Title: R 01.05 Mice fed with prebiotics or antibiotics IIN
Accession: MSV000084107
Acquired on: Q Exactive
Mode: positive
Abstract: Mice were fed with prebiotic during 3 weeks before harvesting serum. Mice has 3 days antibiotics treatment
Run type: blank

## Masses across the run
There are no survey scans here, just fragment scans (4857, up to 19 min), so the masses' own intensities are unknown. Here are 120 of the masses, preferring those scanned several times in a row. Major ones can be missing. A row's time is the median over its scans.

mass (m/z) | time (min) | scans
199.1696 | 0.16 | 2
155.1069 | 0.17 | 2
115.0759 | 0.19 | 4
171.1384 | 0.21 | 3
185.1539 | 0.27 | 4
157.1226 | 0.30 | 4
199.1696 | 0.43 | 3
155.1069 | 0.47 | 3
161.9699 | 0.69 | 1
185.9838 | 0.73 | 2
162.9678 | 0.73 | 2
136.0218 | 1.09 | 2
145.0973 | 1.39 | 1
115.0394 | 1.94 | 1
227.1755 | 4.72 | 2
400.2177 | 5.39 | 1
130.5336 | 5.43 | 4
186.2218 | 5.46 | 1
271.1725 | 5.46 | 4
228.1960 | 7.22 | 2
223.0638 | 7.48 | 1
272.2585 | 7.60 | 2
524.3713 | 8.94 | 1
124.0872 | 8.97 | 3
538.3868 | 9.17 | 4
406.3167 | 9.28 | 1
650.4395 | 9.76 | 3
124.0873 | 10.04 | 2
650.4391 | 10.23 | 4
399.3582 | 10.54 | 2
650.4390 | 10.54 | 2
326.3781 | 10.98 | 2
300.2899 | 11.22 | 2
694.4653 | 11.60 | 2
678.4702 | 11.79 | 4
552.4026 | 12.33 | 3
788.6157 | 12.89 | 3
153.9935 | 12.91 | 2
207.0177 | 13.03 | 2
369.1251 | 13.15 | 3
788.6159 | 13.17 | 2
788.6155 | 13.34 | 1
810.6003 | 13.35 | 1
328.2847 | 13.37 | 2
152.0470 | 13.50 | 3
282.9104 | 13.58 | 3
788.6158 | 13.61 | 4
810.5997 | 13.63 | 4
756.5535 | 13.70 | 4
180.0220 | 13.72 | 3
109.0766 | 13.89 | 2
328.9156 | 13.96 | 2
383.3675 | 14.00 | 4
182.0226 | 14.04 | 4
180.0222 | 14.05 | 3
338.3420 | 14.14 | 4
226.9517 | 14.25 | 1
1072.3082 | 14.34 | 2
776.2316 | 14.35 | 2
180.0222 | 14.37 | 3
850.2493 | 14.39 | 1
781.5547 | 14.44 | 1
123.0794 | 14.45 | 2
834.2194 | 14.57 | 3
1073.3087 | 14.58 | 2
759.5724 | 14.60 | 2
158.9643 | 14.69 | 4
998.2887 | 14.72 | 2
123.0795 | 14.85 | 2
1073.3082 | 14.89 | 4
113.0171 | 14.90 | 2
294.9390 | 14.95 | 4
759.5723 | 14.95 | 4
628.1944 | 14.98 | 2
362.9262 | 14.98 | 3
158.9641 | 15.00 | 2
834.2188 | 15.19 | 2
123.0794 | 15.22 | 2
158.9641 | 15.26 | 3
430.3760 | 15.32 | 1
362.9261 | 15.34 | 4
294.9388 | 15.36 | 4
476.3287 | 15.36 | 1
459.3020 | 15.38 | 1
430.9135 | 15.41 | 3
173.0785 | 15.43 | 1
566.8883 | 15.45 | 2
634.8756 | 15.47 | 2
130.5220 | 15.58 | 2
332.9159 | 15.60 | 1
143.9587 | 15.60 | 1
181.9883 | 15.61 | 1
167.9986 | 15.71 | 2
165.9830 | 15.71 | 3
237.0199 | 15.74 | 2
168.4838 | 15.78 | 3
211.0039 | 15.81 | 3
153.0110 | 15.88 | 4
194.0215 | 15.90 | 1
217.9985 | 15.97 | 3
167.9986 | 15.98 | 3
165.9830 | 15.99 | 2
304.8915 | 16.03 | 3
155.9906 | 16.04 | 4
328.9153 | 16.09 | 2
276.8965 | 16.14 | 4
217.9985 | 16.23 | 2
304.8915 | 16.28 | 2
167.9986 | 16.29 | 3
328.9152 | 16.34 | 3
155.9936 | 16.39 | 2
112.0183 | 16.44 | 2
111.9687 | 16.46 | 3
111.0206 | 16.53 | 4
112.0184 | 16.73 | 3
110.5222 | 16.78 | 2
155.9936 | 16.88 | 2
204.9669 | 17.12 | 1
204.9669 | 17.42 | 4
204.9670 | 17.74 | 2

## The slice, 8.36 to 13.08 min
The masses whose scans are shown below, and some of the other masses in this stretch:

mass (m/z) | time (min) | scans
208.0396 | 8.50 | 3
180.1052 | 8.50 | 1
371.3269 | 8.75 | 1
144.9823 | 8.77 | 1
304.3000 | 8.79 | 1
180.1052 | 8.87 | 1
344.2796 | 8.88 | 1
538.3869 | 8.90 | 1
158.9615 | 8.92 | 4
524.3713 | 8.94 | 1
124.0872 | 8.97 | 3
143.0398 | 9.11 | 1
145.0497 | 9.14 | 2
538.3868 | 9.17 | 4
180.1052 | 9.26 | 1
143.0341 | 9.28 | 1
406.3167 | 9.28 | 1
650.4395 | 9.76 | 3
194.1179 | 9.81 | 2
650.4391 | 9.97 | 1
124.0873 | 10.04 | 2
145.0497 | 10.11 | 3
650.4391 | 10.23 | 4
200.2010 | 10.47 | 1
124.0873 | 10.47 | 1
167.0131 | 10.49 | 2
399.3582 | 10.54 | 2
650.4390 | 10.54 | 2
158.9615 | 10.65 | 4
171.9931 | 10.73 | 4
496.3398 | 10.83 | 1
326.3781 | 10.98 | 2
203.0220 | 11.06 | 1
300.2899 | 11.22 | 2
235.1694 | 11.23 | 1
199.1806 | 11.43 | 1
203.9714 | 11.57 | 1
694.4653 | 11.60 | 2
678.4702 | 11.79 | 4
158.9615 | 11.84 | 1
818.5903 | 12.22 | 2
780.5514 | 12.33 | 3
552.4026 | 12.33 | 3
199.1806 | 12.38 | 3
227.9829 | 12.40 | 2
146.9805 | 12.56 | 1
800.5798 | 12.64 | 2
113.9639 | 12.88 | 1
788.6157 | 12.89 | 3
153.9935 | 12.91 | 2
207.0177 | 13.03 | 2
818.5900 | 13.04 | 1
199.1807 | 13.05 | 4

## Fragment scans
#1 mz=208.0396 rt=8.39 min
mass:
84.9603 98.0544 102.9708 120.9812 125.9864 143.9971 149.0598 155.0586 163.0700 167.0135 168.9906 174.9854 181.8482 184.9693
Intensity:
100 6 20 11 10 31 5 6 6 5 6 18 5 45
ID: Reads as calcium adduct ion (CaC7H10N3O2+).

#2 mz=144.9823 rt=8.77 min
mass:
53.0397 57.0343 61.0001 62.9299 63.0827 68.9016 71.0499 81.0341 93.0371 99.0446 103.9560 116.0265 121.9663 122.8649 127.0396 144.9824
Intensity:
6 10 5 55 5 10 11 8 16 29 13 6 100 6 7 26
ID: Likely inorganic or metal-containing ion.

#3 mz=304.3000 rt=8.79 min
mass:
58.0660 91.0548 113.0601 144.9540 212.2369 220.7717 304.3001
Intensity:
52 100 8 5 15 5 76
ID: Benzododecinium, CCCCCCCCCCCC[N+](C)(C)Cc1ccccc1 or a close isomer (C21H38N, [M]+). Likely class: Benzene and substituted derivatives.
Fragment ions:
  m/z 58.0660 C3H8N+
  m/z 91.0548 C7H7+
  m/z 304.3001 C21H38N+ precursor

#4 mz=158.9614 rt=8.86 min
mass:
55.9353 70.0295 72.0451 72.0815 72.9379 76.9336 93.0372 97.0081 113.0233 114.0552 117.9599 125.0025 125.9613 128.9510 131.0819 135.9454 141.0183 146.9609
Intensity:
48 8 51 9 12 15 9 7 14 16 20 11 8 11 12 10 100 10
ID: Neutral losses: CH2O to 128.9510.

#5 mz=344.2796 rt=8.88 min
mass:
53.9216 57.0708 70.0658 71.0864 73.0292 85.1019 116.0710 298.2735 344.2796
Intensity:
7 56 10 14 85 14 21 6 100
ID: Tentative composition C19H38NO4+.
Fragment ions:
  m/z 57.0708 C4H9+
  m/z 70.0658 C4H8N+
  m/z 71.0864 C5H11+
  m/z 73.0292 C3H5O2+
  m/z 85.1019 C6H13+
  m/z 116.0710 C5H10NO2+
  m/z 344.2796 C19H38NO4+ precursor

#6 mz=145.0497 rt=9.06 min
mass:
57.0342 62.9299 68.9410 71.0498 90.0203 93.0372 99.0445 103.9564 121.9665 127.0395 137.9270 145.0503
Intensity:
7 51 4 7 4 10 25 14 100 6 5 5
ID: The ion is C6H9O4+. Some main peaks are unassigned, so the spectrum may be mixed.

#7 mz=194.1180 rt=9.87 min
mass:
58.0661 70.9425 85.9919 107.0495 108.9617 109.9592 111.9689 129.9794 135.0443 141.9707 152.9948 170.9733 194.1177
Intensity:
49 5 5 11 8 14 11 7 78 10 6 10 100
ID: Tentative composition C11H16NO2+. The call may need more than this one scan.
Ranked candidates for C11H16NO2 [M]+:
  0.41 (4-carboxyphenyl)methyl-trimethylazanium, C[N+](C)(C)Cc1ccc(C(=O)O)cc1
  0.04 (3-carboxyphenyl)methyl-trimethylazanium, C[N+](C)(C)Cc1cccc(C(=O)O)c1
  0.55 something else
Fragment ions:
  m/z 58.0661 C3H8N+
  m/z 107.0495 C7H7O+
  m/z 135.0443 C8H7O2+
  m/z 194.1177 C11H16NO2+ precursor

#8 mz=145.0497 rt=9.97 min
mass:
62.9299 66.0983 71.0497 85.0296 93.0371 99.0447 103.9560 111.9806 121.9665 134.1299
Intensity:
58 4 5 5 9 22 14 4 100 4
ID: The ion is C6H9O4+. Some main peaks are unassigned, so the spectrum may be mixed.

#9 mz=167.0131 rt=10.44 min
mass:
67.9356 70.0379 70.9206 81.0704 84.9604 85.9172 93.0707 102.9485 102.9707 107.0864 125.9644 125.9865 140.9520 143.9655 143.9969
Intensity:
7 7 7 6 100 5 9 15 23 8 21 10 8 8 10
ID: Likely inorganic or metal-containing ion.

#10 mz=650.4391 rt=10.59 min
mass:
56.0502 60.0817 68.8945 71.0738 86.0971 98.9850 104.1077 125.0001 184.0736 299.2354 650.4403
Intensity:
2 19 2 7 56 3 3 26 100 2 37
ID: Probably PC 25:1;O, C33H65NO9P, as [M]+.
Fragment ions:
  m/z 60.0817 C3H10N+
  m/z 86.0971 C5H12N+
  m/z 125.0001 C2H6O4P+
  m/z 184.0736 C5H15NO4P+
  m/z 650.4403 C33H65NO9P+ precursor

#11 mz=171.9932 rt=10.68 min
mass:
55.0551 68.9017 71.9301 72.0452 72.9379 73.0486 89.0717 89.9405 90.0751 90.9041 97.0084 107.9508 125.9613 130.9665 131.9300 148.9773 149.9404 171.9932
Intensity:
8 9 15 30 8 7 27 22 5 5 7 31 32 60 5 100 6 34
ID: Likely inorganic or metal-containing ion.

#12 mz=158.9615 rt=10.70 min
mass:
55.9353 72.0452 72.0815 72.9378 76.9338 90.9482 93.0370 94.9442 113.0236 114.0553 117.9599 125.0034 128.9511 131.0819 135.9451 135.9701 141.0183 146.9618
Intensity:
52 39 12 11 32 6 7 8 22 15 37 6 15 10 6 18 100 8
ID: Neutral losses: CH2O to 128.9511.

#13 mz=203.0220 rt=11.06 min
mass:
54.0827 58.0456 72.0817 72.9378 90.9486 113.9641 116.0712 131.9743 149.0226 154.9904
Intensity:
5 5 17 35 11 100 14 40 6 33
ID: Likely inorganic or metal-containing ion.

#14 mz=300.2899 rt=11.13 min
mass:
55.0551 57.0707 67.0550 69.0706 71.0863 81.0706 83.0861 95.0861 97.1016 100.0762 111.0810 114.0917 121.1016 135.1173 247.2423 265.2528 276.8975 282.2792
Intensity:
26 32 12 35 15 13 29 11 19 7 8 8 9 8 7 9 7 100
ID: The ion is C18H38NO2+. Likely class: Fatty Acyls.
Fragment ions:
  m/z 55.0551 C4H7+
  m/z 57.0707 C4H9+
  m/z 67.0550 C5H7+
  m/z 69.0706 C5H9+
  m/z 71.0863 C5H11+
  m/z 81.0706 C6H9+
  m/z 83.0861 C6H11+
  m/z 95.0861 C7H11+
  m/z 97.1016 C7H13+
  m/z 100.0762 C5H10NO+
  m/z 111.0810 C7H11O+
  m/z 114.0917 C6H12NO+
  m/z 121.1016 C9H13+
  m/z 135.1173 C10H15+
  m/z 247.2423 C18H31+
  m/z 265.2528 C18H33O+
  m/z 282.2792 C18H36NO+

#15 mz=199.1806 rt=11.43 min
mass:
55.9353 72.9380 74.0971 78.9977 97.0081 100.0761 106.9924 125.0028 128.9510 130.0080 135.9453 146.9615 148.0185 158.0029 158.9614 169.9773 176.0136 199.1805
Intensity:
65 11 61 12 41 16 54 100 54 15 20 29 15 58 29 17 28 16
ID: Tentative composition C11H23N2O+. The call may need more than this one scan. Some main peaks are unassigned, so the spectrum may be mixed.

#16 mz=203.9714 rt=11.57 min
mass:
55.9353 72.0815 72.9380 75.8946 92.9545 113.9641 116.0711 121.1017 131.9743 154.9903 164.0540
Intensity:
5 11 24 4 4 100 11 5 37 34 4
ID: Likely inorganic or metal-containing ion.

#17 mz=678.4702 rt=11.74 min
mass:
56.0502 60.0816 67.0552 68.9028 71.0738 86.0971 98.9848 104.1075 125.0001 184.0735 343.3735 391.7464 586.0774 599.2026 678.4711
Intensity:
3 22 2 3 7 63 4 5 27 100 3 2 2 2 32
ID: The ion is C35H69NO9P+. Likely class: Glycerophospholipids.
Fragment ions:
  m/z 60.0816 C3H10N+
  m/z 86.0971 C5H12N+
  m/z 104.1075 C5H14NO+
  m/z 125.0001 C2H6O4P+
  m/z 184.0735 C5H15NO4P+
  m/z 678.4711 C35H69NO9P+ precursor

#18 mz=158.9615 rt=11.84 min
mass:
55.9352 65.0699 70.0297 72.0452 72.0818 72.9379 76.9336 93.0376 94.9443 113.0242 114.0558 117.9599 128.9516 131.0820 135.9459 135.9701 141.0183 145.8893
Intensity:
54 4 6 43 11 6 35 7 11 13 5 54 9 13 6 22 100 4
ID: Not annotated.

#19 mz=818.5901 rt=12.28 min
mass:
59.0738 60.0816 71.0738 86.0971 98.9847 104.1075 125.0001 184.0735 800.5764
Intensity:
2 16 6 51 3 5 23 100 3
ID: A weak lead: PC 36:2;O2, C44H84NO10P, [M+H]+.
Fragment ions:
  m/z 60.0816 C3H10N+
  m/z 86.0971 C5H12N+
  m/z 104.1075 C5H14NO+
  m/z 125.0001 C2H6O4P+
  m/z 184.0735 C5H15NO4P+

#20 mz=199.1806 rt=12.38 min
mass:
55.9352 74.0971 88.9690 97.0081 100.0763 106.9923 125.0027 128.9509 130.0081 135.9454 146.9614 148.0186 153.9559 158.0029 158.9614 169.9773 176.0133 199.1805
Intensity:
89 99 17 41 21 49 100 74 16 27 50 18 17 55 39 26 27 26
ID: Tentative composition C11H23N2O+. The call may need more than this one scan. Some main peaks are unassigned, so the spectrum may be mixed.

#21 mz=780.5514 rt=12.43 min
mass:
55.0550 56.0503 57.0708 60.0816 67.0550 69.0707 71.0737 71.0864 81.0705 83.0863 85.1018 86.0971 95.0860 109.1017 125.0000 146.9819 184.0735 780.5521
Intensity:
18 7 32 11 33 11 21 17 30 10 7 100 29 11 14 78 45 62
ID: Probably PC 34:2, C42H80NO8P, as [M+Na]+. Another ion of the same compound would help confirm this.
Fragment ions:
  m/z 55.0550 C4H7+
  m/z 56.0503 C3H6N+
  m/z 57.0708 C4H9+
  m/z 60.0816 C3H10N+
  m/z 67.0550 C5H7+
  m/z 69.0707 C5H9+
  m/z 71.0864 C5H11+
  m/z 81.0705 C6H9+
  m/z 83.0863 C6H11+
  m/z 85.1018 C6H13+
  m/z 86.0971 C5H12N+
  m/z 95.0860 C7H11+
  m/z 109.1017 C8H13+
  m/z 146.9819 C2H5NaO4P+
  m/z 780.5521 C42H80NNaO8P+ precursor

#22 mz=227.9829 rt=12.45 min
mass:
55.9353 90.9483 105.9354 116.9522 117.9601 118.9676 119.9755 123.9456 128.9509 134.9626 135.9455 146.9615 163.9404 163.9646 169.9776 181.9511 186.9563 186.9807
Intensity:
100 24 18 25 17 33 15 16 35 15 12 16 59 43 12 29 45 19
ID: Likely inorganic or metal-containing ion.

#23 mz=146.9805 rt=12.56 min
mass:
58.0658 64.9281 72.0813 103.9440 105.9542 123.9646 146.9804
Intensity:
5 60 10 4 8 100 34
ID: Likely inorganic or metal-containing ion.

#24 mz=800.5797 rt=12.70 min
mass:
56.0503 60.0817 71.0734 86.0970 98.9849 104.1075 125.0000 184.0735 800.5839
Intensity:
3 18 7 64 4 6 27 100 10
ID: Tentative composition C44H83NO9P+. Likely class: Glycerophospholipids.
Fragment ions:
  m/z 60.0817 C3H10N+
  m/z 86.0970 C5H12N+
  m/z 104.1075 C5H14NO+
  m/z 125.0000 C2H6O4P+
  m/z 184.0735 C5H15NO4P+
  m/z 800.5839 C44H83NO9P+ precursor

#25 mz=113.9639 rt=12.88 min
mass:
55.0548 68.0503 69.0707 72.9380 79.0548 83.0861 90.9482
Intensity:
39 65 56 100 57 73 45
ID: Reads as iron adduct ion (FeC2H4NO+). A better scan would help confirm this.

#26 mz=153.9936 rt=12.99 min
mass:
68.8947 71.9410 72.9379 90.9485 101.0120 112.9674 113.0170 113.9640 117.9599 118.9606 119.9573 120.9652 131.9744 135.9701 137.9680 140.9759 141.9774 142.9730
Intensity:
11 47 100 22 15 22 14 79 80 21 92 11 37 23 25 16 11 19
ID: Likely inorganic or metal-containing ion.

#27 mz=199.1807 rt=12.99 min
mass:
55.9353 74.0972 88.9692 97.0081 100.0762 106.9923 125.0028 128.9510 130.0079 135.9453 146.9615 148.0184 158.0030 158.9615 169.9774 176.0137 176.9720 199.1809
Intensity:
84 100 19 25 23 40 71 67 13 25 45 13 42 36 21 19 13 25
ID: Tentative composition C11H23N2O+. The call may need more than this one scan. Some main peaks are unassigned, so the spectrum may be mixed.

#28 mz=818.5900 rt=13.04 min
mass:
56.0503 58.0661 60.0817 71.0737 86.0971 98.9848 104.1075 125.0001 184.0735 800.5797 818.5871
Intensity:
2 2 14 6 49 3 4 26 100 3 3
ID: A weak lead: PC 36:2;O2, C44H84NO10P, [M+H]+.
Fragment ions:
  m/z 60.0817 C3H10N+
  m/z 86.0971 C5H12N+
  m/z 104.1075 C5H14NO+
  m/z 125.0001 C2H6O4P+
  m/z 184.0735 C5H15NO4P+
  m/z 818.5871 C44H85NO10P+ precursor

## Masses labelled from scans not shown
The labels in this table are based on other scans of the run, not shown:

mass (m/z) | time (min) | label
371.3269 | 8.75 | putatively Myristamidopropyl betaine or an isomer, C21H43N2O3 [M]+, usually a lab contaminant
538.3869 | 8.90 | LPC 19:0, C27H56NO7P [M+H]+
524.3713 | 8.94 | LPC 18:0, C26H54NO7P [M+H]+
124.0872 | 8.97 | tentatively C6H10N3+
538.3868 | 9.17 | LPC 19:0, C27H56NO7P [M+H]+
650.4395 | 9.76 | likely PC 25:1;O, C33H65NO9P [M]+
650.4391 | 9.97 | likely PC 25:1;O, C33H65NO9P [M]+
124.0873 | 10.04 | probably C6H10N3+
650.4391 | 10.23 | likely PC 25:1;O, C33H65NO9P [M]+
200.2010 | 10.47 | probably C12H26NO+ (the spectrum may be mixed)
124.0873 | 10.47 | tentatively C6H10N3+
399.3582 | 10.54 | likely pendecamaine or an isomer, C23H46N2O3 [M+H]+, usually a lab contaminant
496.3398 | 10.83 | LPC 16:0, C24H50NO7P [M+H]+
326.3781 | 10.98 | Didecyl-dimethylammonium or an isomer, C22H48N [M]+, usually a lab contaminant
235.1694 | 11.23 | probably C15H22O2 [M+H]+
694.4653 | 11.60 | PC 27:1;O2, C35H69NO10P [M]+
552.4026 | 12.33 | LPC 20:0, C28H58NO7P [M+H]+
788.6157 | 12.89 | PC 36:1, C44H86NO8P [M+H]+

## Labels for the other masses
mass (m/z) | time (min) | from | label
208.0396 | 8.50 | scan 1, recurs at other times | probably a calcium adduct ion (perhaps background, or a peak's tail)
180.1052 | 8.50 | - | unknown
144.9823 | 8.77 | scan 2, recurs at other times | probably an inorganic or metal-containing ion (perhaps background, or a peak's tail)
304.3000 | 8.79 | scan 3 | Benzododecinium or an isomer, C21H38N [M]+, usually a lab contaminant
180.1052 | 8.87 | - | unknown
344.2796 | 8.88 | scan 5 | tentatively C19H38NO4+
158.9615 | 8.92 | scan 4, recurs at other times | unknown (perhaps background, or a peak's tail)
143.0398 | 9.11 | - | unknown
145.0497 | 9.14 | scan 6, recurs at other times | probably C6H9O4+ (the spectrum may be mixed) (perhaps background, or a peak's tail)
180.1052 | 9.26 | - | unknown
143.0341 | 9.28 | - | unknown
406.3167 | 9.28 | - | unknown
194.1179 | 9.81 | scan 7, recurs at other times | tentatively C11H16NO2+ (perhaps background, or a peak's tail)
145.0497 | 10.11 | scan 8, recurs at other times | probably C6H9O4+ (the spectrum may be mixed) (perhaps background, or a peak's tail)
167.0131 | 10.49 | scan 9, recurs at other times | probably an inorganic or metal-containing ion (perhaps background, or a peak's tail)
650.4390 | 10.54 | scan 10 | likely PC 25:1;O, C33H65NO9P [M]+
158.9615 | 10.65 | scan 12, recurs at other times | unknown (perhaps background, or a peak's tail)
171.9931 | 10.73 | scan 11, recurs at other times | probably an inorganic or metal-containing ion (perhaps background, or a peak's tail)
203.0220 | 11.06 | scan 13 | probably an inorganic or metal-containing ion
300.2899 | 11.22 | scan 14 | C18H38NO2+
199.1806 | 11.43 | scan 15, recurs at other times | tentatively C11H23N2O+ (the spectrum may be mixed) (perhaps background, or a peak's tail)
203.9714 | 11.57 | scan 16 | probably an inorganic or metal-containing ion
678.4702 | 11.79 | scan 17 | C35H69NO9P+
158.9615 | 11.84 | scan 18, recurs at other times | unknown (perhaps background, or a peak's tail)
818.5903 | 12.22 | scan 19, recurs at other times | tentatively PC 36:2;O2, C44H84NO10P [M+H]+ (perhaps background, or a peak's tail)
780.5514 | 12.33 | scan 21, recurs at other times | likely PC 34:2, C42H80NO8P [M+Na]+ (perhaps background, or a peak's tail)
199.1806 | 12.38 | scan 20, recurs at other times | tentatively C11H23N2O+ (the spectrum may be mixed) (perhaps background, or a peak's tail)
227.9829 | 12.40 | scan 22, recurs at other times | probably an inorganic or metal-containing ion (perhaps background, or a peak's tail)
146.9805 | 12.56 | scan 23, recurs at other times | probably an inorganic or metal-containing ion (perhaps background, or a peak's tail)
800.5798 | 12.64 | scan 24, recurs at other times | tentatively C44H83NO9P+ (perhaps background, or a peak's tail)
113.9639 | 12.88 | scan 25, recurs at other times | probably an iron adduct ion (perhaps background, or a peak's tail)
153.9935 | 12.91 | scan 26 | probably an inorganic or metal-containing ion
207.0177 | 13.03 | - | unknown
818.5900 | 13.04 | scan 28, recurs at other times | tentatively PC 36:2;O2, C44H84NO10P [M+H]+ (perhaps background, or a peak's tail)
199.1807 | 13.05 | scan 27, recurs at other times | tentatively C11H23N2O+ (the spectrum may be mixed) (perhaps background, or a peak's tail)